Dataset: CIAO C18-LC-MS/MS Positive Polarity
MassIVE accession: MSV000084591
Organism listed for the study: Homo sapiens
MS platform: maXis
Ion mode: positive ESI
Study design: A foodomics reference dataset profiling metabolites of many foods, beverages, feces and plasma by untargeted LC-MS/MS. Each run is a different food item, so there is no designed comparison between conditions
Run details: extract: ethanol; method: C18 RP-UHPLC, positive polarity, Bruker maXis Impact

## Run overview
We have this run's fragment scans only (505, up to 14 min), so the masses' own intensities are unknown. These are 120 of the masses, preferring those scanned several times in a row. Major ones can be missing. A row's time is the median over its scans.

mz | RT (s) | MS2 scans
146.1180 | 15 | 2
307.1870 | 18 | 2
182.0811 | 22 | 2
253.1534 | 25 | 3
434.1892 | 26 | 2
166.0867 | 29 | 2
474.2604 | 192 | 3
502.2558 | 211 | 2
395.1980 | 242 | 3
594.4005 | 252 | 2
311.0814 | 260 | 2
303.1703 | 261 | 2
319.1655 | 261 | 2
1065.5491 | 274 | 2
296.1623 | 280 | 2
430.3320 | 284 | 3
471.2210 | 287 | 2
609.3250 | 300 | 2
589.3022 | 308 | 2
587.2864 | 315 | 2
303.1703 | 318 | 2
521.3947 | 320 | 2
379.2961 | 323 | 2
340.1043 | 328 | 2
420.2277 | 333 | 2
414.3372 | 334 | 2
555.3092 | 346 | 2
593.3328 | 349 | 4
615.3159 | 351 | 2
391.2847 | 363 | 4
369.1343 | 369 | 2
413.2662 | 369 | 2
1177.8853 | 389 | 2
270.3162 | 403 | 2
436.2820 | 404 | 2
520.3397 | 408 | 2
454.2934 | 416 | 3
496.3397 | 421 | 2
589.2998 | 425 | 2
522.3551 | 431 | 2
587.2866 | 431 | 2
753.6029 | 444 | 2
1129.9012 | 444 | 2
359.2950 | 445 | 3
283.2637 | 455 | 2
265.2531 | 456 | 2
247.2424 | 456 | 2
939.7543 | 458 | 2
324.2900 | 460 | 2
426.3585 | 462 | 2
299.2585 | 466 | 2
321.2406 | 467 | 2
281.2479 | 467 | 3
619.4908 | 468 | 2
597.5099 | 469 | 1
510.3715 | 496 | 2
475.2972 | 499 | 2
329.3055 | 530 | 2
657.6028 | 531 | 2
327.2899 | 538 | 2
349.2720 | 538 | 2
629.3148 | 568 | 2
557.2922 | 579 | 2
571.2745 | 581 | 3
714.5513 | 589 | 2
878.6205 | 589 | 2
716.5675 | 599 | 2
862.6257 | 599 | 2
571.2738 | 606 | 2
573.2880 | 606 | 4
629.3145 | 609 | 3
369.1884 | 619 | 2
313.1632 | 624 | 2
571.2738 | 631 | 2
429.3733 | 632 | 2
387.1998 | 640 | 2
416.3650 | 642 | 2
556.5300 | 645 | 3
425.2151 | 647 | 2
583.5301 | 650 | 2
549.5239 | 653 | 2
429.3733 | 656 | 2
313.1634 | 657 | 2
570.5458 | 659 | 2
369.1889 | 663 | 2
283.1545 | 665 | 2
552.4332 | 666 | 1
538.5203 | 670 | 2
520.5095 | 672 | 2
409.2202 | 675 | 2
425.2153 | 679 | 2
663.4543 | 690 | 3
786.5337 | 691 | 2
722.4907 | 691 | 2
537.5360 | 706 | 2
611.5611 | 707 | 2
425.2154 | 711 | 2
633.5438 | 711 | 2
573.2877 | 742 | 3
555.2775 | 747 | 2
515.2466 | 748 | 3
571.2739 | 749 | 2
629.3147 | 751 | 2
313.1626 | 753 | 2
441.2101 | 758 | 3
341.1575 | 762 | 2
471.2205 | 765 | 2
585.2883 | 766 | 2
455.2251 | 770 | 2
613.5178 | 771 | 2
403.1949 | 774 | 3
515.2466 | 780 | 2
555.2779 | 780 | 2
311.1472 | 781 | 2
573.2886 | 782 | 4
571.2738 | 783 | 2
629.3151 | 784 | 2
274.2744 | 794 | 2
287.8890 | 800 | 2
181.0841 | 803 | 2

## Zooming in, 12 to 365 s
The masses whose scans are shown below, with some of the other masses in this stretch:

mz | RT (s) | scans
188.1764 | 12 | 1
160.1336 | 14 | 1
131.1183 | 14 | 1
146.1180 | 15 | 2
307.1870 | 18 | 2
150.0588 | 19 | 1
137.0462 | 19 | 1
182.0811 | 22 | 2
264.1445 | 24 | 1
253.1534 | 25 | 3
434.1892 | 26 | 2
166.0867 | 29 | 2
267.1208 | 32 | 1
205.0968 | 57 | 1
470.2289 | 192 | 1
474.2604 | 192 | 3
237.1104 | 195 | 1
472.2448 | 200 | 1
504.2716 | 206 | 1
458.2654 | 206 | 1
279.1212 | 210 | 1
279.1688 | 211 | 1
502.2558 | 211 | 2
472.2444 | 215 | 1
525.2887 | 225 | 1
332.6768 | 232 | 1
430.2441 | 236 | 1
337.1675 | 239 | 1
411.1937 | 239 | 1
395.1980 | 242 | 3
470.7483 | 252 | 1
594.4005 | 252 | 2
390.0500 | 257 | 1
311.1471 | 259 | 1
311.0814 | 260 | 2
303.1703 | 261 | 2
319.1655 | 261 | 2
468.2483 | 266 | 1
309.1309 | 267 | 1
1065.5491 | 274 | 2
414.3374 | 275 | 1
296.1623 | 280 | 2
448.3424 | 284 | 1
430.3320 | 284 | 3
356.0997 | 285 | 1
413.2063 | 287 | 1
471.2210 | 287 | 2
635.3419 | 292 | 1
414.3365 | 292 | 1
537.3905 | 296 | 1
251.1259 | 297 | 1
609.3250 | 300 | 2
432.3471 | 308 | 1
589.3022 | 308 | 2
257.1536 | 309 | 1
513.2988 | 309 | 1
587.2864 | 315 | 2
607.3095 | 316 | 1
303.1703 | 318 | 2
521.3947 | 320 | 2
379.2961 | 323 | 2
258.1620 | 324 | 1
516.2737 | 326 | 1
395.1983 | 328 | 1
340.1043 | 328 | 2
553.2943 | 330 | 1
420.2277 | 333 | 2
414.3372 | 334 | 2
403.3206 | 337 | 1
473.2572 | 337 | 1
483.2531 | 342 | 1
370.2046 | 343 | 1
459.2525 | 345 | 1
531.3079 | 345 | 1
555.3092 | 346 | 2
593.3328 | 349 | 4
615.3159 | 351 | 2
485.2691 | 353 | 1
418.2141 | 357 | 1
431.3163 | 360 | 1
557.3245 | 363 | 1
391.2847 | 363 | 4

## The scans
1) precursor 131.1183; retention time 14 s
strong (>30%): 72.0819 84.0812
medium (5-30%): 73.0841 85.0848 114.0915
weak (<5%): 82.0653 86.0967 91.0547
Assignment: C6H15N2O+; most likely C6H14N2O as [M+H]+. No structure assigned. (p = 0.78).
Peak assignments: 72.0819: C4H10N+ (loss of C2H5NO); 84.0812: C5H10N+ (loss of CH5NO); 114.0915: C6H12NO+ (loss of NH3)
Ranked candidates for C6H14N2O [M+H]+: NCCCCNCC=O (in silico): 0.19; N-acetylputrescine, CC(=O)NCCCCN: 0.03; none of these: 0.78

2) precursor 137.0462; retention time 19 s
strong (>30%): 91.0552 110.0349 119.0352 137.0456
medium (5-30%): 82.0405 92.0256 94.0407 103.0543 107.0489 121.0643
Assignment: Likely Hypoxanthine, Oc1ncnc2nc[nH]c12 (C5H4N4O, [M+H]+). (p = 0.82).
Peak assignments: 82.0405: C3H4N3+ (loss of C2HNO); 92.0256: C4H2N3+ (loss of CH3NO); 94.0407: C4H4N3+ (loss of HNCO); 110.0349: C4H4N3O+ (loss of HCN); 119.0352: C5H3N4+ (loss of H2O)
Ranked candidates for C5H4N4O [M+H]+: Hypoxanthine, Oc1ncnc2nc[nH]c12: 0.82; Allopurinol, Oc1ncnc2n[nH]cc12: 0.05; none of these: 0.13

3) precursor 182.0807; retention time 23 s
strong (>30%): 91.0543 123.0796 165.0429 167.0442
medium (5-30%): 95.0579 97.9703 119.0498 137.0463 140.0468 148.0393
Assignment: The ion is C9H12NO3+. This scan alone may not settle the call.

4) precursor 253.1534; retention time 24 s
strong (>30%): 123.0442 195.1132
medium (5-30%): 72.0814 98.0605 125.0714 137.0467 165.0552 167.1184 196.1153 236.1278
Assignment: Neutral losses: NH3 to 236.1278. Small ions: 167.1184 C9H15N2O+, 125.0714 C6H9N2O+, 98.0605 C5H8NO+, 72.0814 C4H10N+.

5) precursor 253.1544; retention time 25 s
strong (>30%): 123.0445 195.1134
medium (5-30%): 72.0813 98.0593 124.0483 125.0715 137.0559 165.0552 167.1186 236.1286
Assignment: Tentatively N-(4-aminobutyl)-3-(3,4-dihydroxyphenyl)propanimidic acid, NCCCCNC(=O)CCc1ccc(O)c(O)c1 (C13H20N2O3, [M+H]+). (p = 0.69).
Peak assignments: 72.0813: C4H10N+; 125.0715: C6H9N2O+; 165.0552: C9H9O3+ (loss of C4H12N2); 167.1186: C9H15N2O+ (loss of C4H6O2); 236.1286: C13H18NO3+ (loss of NH3)
Ranked candidates for C13H20N2O3 [M+H]+: N-(4-aminobutyl)-3-(3,4-dihydroxyphenyl)propanimidic acid, NCCCCNC(=O)CCc1ccc(O)c(O)c1: 0.69; none of these: 0.31

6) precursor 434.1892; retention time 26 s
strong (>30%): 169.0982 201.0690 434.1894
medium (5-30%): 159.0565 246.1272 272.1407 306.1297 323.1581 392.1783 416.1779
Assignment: C17H32N5O4S2+; most likely C17H31N5O4S2 as [M+H]+. No structure assigned. This scan alone may not settle the call. (p = 0.79).
Peak assignments: 159.0565: C9H7N2O+; 169.0982: C8H13N2O2+; 246.1272: C10H20N3O2S+; 323.1581: C12H27N4O2S2+; 392.1783: C15H30N5O3S2+ (loss of C2H2O); 434.1894: C17H32N5O4S2+ (precursor)

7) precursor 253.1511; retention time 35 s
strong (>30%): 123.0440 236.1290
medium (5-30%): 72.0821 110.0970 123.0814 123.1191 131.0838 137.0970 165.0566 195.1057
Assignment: Small ions: 110.0970 C7H12N+.

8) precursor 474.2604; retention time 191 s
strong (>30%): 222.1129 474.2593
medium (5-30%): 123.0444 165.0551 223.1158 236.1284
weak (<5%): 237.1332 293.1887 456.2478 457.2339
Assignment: Likely Di-dihydrocaffeoyl spermidine, O=C(CCc1ccc(O)c(O)c1)NCCCCNCCCNC(=O)CCc1ccc(O)c(O)c1 (C25H35N3O6, [M+H]+). (p = 0.80). Likely class: Phenols.
Peak assignments: 165.0551: C9H9O3+; 222.1129: C12H16NO3+; 236.1284: C13H18NO3+; 474.2593: C25H36N3O6+ (precursor)
Ranked candidates for C25H35N3O6 [M+H]+: Di-dihydrocaffeoyl spermidine, O=C(CCc1ccc(O)c(O)c1)NCCCCNCCCNC(=O)CCc1ccc(O)c(O)c1: 0.80; NCCCCN(CCCNC(=O)CCc1ccc(O)c(O)c1)C(=O)CCc1ccc(O)c(O)c1: 0.06; NCCCNCCCCN(C(=O)CCc1ccc(O)c(O)c1)C(=O)CCc1ccc(O)c(O)c1: 0.03; NCCCN(CCCCNC(=O)CCc1ccc(O)c(O)c1)C(=O)CCc1ccc(O)c(O)c1: 0.03; none of these: 0.08

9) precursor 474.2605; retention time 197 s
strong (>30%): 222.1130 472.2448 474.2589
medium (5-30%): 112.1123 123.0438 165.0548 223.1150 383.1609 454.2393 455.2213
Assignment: Tentatively Di-dihydrocaffeoyl spermidine, O=C(CCc1ccc(O)c(O)c1)NCCCCNCCCNC(=O)CCc1ccc(O)c(O)c1 or a related isomer (C25H35N3O6, [M+H]+).

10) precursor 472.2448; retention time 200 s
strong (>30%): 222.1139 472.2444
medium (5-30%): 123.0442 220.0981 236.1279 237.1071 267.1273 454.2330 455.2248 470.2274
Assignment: Tentatively O=C(C=Cc1ccc(O)c(O)c1)NCCCNCCCCNC(=O)CCc1ccc(O)c(O)c1 (C25H33N3O6, [M+H]+). (p = 0.57).
Peak assignments: 220.0981: C12H14NO3+; 222.1139: C12H16NO3+; 267.1273: C17H17NO2+•; 472.2444: C25H34N3O6+ (precursor)
Ranked candidates for C25H33N3O6 [M+H]+: O=C(C=Cc1ccc(O)c(O)c1)NCCCNCCCCNC(=O)CCc1ccc(O)c(O)c1: 0.57; NCCCNCCCCN(C(=O)C=Cc1ccc(O)c(O)c1)C(=O)CCc1ccc(O)c(O)c1: 0.05; none of these: 0.38

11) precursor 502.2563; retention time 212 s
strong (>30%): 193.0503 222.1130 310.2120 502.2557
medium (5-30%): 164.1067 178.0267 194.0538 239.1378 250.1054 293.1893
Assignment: C26H36N3O7+; most likely C26H35N3O7 as [M+H]+. No structure assigned. This scan alone may not settle the call. (p = 0.89).
Peak assignments: 164.1067: C10H14NO+; 178.0267: C9H6O4+•; 193.0503: C10H9O4+; 222.1130: C12H16NO3+; 293.1893: C19H23N3+•; 502.2557: C26H36N3O7+ (precursor)
Ranked candidates for C26H35N3O7 [M+H]+: COc1c(O)ccc(C=CC(=O)NCCCNCCCCNC(=O)CCc2ccc(O)c(O)c2)c1O (in silico): 0.09; COc1cc(C=CC(=O)NCCCNCCCCNC(=O)CCc2ccc(O)c(O)c2)cc(O)c1O (in silico): 0.03; none of these: 0.88

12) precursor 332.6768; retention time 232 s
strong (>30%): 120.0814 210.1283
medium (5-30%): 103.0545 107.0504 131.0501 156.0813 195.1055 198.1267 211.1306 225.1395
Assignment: Small ions: 120.0814 C8H10N+, 103.0545 C8H7+. Often a marker: 120.0814 (phenylalanine immonium); isomers are possible.

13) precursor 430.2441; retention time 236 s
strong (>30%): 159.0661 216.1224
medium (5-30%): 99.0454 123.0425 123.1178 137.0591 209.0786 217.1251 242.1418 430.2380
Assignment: Small ions: 123.1178 C9H15+.

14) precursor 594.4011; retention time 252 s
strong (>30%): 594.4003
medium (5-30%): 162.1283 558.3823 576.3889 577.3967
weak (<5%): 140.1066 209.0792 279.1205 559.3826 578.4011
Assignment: C33H56NO8+; most likely C33H55NO8 as [M+H]+. No structure assigned.

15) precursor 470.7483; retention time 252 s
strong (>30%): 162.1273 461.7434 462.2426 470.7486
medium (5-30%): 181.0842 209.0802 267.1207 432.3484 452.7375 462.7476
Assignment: Neutral losses: H2O to 452.7375.

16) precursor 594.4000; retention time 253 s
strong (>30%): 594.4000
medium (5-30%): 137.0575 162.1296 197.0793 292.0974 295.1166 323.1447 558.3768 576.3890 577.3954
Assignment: The ion is C33H56NO8+. This scan alone may not settle the call.

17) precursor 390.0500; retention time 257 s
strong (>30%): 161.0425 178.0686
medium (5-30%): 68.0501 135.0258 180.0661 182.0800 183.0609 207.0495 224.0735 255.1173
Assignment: Small ions: 68.0501 C4H6N+.

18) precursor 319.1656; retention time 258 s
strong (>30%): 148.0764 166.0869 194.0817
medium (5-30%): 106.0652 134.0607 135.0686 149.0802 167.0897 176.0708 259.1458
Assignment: C17H23N2O4+; most likely C17H22N2O4 as [M+H]+. No structure assigned. (p = 0.87).
Peak assignments: 106.0652: C7H8N+; 134.0607: C8H8NO+; 148.0764: C9H10NO+; 166.0869: C9H12NO2+; 176.0708: C10H10NO2+; 194.0817: C10H12NO3+; 259.1458: C15H19N2O2+ (loss of C2H4O2)

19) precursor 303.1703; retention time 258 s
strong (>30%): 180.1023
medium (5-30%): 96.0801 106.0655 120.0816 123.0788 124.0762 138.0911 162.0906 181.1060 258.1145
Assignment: Ion formula probably C17H23N2O3+. (p = 0.53).
Peak assignments: 106.0655: C7H8N+; 120.0816: C8H10N+; 124.0762: C7H10NO+; 138.0911: C8H12NO+; 180.1023: C10H14NO2+; 258.1145: C15H16NO3+ (loss of C2H7N)

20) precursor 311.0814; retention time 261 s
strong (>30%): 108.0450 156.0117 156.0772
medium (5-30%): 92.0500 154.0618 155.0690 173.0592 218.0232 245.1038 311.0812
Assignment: Likely Sulfadimethoxine, COc1cc(NS(=O)(=O)c2ccc(N)cc2)nc(OC)n1 (C12H14N4O4S, [M+H]+). (p = 0.79). Likely class: Benzene and substituted derivatives.
Peak assignments: 92.0500: C6H6N+; 108.0450: C6H6NO+; 154.0618: C6H8N3O2+; 156.0117: C6H6NO2S+; 156.0772: C6H10N3O2+; 218.0232: C6H8N3O4S+ (loss of C6H7N); 245.1038: C12H13N4O2+ (loss of H2O2S); 311.0812: C12H15N4O4S+ (precursor)
Ranked candidates for C12H14N4O4S [M+H]+: Sulfadimethoxine, COc1cc(NS(=O)(=O)c2ccc(N)cc2)nc(OC)n1: 0.79; sulphamoprine, COc1cc(OC)nc(NS(=O)(=O)c2ccc(N)cc2)n1: 0.09; Sulfadoxine, COc1ncnc(NS(=O)(=O)c2ccc(N)cc2)c1OC: 0.05; none of these: 0.07

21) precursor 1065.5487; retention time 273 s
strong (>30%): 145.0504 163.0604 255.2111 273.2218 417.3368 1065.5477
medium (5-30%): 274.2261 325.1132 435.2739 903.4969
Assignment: The ion is C51H85O23+. (p = 1.00).
Peak assignments: 145.0504: C6H9O4+; 163.0604: C6H11O5+; 255.2111: C19H27+; 273.2218: C19H29O+; 325.1132: C12H21O10+; 417.3368: C27H45O3+; 435.2739: C25H39O6+; 903.4969: C45H75O18+; 1065.5477: C51H85O23+ (precursor)

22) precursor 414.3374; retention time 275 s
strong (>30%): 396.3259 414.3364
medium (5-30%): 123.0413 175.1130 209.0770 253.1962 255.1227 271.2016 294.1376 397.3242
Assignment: The ion is C27H44NO2+.

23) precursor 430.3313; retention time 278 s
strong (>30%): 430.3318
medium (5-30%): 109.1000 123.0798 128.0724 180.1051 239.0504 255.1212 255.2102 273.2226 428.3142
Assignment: Ion formula probably C27H44NO3+.

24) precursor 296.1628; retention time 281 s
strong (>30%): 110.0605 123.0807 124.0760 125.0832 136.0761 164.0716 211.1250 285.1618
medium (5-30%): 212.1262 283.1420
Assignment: Small ions: 136.0761 C8H10NO+, 124.0760 C7H10NO+, 110.0605 C6H8NO+. Often a marker: 136.0761 (tyrosine immonium); isomers are possible.

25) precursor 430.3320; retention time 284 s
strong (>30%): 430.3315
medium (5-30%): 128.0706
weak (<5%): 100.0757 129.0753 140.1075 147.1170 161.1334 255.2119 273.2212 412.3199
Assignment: The ion is C27H44NO3+. (p = 0.99).
Peak assignments: 100.0757: C5H10NO+; 128.0706: C6H10NO2+; 140.1075: C8H14NO+; 147.1170: C11H15+; 161.1334: C12H17+; 255.2119: C19H27+; 273.2212: C19H29O+; 430.3315: C27H44NO3+ (precursor)

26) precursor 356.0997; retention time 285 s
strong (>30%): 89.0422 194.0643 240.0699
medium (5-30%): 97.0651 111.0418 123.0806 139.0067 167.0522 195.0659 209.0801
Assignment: Small ions: 97.0651 C6H9O+.

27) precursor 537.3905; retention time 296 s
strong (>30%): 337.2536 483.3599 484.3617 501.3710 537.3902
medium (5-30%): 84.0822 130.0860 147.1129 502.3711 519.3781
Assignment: Tentatively Lys-CA, CC(CCC(=O)NC(CCCCN)C(=O)O)C1CCC2C3C(O)CC4CC(O)CCC4(C)C3CC(O)C12C (C30H52N2O6, [M+H]+). (p = 0.52).
Peak assignments: 130.0860: C6H12NO2+; 147.1129: C6H15N2O2+; 483.3599: C30H47N2O3+ (loss of 3 H2O); 501.3710: C30H49N2O4+ (loss of 2 H2O); 537.3902: C30H53N2O6+ (precursor)
Ranked candidates for C30H52N2O6 [M+H]+: Lys-CA, CC(CCC(=O)NC(CCCCN)C(=O)O)C1CCC2C3C(O)CC4CC(O)CCC4(C)C3CC(O)C12C: 0.52; none of these: 0.48

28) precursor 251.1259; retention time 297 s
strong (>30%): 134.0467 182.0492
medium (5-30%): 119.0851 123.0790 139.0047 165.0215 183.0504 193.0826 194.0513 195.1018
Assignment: Small ions: 134.0467 C5H4N5+.

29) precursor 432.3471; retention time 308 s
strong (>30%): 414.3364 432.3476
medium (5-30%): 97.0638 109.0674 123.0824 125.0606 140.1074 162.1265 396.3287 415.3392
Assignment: The ion is C27H46NO3+. (p = 0.95).
Peak assignments: 125.0606: C7H9O2+; 140.1074: C8H14NO+; 396.3287: C27H42NO+ (loss of 2 H2O); 414.3364: C27H44NO2+ (loss of H2O); 432.3476: C27H46NO3+ (precursor)

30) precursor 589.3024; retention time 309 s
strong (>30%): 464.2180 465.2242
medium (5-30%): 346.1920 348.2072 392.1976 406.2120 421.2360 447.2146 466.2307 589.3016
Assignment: C33H41N4O6+; most likely C33H40N4O6 as [M+H]+. No structure assigned. (p = 0.87). Likely class: Tetrapyrroles and derivatives.
Peak assignments: 346.1920: C22H24N3O+; 348.2072: C22H26N3O+; 392.1976: C23H26N3O3+; 406.2120: C21H30N2O6+•; 421.2360: C22H33N2O6+; 464.2180: C26H30N3O5+; 589.3016: C33H41N4O6+ (precursor)
Ranked candidates for C33H40N4O6 [M+H]+: CC=C1C(=CC2=NC(=Cc3[nH]c(CC4NC(=O)C(CC)=C4C)c(C)c3CCC(=O)O)C(CCC(=O)O)=C2C)NC(=O)C1C (in silico): 0.13; none of these: 0.87

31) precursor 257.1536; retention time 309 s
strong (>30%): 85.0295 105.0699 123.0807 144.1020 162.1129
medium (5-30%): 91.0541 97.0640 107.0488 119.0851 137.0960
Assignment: Small ions: 105.0699 C8H9+, 91.0541 C7H7+. Often a marker: 91.0541 (benzyl or tropylium); isomers are possible.

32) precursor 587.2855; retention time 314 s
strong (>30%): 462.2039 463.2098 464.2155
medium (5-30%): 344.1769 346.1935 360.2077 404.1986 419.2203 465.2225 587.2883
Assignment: C33H39N4O6+; most likely C33H38N4O6 as [M+H]+. No structure assigned. (p = 0.90).
Peak assignments: 344.1769: C22H22N3O+; 346.1935: C22H24N3O+; 360.2077: C23H26N3O+; 404.1986: C24H26N3O3+; 419.2203: C22H31N2O6+; 462.2039: C26H28N3O5+; 463.2098: C26H29N3O5+•; 587.2883: C33H39N4O6+ (precursor)
Ranked candidates for C33H38N4O6 [M+H]+: C=CC1=C(C)C(=O)NC1=CC1=NC(=Cc2[nH]c(CC3NC(=O)C(CC)=C3C)c(C)c2CCC(=O)O)C(CCC(=O)O)=C1C (in silico): 0.12; none of these: 0.88

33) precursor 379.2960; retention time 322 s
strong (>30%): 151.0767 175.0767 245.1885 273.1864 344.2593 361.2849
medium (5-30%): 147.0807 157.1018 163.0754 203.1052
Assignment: C22H39N2O3+; most likely C22H38N2O3 as [M+H]+. No structure assigned. (p = 0.76).
Peak assignments: 147.0807: C10H11O+; 151.0767: C9H11O2+; 157.1018: C12H13+; 163.0754: C10H11O2+; 175.0767: C11H11O2+; 344.2593: C22H34NO2+ (loss of H2O + NH3); 361.2849: C22H37N2O2+ (loss of H2O)

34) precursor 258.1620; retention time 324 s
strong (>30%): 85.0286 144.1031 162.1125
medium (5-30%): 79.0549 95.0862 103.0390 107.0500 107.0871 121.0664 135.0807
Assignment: Small ions: 107.0500 C7H7O+, 95.0862 C7H11+, 79.0549 C6H7+.

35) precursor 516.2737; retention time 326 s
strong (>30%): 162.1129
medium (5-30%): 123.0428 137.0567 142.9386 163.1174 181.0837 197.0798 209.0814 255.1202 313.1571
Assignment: Small ions: 162.1129 C7H16NO3+.

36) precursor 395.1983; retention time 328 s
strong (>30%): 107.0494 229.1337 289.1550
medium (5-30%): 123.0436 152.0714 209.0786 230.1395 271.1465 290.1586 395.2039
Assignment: C23H27N2O4+; most likely C23H26N2O4 as [M+H]+. No structure assigned. (p = 0.93).
Peak assignments: 107.0494: C7H7O+; 152.0714: C8H10NO2+; 229.1337: C14H17N2O+; 289.1550: C16H21N2O3+

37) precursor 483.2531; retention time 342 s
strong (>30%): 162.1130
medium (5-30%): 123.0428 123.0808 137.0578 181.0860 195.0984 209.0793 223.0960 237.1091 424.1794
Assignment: Neutral losses: C3H9N to 424.1794. Small ions: 162.1130 C7H16NO3+.

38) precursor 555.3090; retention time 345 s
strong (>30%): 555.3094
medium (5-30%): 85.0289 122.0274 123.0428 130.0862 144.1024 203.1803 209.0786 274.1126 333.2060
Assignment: Small ions: 144.1024 C7H14NO2+, 85.0289 C4H5O2+.

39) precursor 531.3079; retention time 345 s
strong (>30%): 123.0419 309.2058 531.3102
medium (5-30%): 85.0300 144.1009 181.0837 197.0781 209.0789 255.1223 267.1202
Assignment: No annotation.

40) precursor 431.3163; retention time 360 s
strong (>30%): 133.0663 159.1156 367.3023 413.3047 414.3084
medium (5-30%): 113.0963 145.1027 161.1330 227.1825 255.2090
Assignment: Ion formula probably C27H43O4+. Another ion of the same compound would help confirm this.

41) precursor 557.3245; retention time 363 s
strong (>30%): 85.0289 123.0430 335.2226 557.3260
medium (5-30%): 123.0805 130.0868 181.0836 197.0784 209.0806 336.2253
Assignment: Small ions: 130.0868 C6H12NO2+, 85.0289 C4H5O2+.

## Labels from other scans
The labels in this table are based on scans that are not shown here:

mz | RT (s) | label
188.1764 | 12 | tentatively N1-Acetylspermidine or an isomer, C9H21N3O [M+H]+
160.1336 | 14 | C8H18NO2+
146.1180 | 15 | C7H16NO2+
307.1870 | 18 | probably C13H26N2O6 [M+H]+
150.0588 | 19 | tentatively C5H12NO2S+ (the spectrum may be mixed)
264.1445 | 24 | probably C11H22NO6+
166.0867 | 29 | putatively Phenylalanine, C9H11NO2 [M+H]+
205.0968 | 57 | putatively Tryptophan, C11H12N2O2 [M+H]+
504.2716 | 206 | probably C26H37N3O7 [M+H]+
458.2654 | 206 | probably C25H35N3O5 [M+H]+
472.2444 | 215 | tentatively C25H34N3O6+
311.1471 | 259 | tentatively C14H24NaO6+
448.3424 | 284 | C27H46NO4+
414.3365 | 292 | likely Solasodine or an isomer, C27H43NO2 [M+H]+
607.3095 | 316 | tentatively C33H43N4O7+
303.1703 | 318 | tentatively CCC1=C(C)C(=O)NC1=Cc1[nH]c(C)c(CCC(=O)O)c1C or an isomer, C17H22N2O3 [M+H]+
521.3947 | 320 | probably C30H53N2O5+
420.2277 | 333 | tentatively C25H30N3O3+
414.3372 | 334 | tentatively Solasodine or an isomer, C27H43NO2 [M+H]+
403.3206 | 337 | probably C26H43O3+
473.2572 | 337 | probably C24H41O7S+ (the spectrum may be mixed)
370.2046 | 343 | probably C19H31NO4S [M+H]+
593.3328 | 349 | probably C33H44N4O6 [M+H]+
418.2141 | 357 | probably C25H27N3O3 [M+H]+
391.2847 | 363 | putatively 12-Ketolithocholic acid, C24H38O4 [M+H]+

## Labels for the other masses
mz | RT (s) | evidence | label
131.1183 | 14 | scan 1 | probably C6H14N2O [M+H]+
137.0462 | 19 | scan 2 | likely Hypoxanthine, C5H4N4O [M+H]+
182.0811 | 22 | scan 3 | probably C9H12NO3+
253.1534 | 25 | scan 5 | tentatively N-(4-aminobutyl)-3-(3,4-dihydroxyphenyl)propanimidic acid, C13H20N2O3 [M+H]+
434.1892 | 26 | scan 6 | probably C17H31N5O4S2 [M+H]+
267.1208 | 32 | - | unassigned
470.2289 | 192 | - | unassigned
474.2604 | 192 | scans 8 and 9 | likely Di-dihydrocaffeoyl spermidine, C25H35N3O6 [M+H]+
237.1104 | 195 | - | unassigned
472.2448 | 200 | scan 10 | tentatively O=C(C=Cc1ccc(O)c(O)c1)NCCCNCCCCNC(=O)CCc1ccc(O)c(O)c1, C25H33N3O6 [M+H]+
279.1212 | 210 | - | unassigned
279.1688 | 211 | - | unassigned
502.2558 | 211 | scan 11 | probably C26H35N3O7 [M+H]+
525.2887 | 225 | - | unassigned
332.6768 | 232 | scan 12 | unassigned
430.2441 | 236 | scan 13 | unassigned
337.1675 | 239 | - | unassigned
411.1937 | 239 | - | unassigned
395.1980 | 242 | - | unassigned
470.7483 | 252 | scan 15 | unassigned
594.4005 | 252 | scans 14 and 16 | probably C33H55NO8 [M+H]+
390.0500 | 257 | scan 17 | unassigned
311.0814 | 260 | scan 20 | likely Sulfadimethoxine, C12H14N4O4S [M+H]+, often an added standard
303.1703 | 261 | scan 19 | tentatively C17H23N2O3+
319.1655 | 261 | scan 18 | probably C17H22N2O4 [M+H]+
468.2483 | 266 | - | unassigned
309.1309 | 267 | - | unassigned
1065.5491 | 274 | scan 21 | C51H85O23+
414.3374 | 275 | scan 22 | probably C27H44NO2+
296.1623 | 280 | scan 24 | unassigned
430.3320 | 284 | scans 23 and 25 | tentatively C27H44NO3+
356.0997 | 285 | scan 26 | unassigned
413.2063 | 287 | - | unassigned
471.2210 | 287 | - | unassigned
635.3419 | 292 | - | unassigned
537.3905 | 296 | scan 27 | tentatively Lys-CA, C30H52N2O6 [M+H]+
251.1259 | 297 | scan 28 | unassigned
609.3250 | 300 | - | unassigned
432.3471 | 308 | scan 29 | C27H46NO3+
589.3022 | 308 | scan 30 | probably C33H40N4O6 [M+H]+
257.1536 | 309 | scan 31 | unassigned
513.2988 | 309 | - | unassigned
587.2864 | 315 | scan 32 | probably C33H38N4O6 [M+H]+
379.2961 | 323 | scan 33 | probably C22H38N2O3 [M+H]+
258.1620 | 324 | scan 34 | unassigned
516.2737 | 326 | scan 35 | unassigned
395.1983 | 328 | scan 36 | probably C23H26N2O4 [M+H]+
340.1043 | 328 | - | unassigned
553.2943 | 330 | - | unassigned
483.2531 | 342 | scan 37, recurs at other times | unassigned (perhaps background, or a peak's tail)
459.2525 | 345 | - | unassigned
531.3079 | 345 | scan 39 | unassigned
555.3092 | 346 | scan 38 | unassigned
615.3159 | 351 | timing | probably [M+Na]+ of the molecule that gives 593.3328 (C33H44N4O6)
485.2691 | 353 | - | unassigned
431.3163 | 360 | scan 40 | tentatively C27H43O4+
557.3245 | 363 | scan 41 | unassigned

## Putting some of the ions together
- At 349 s, 2 masses probably come from one molecule, C33H44N4O6: 593.3328 [M+H]+ and 615.3159 [M+Na]+.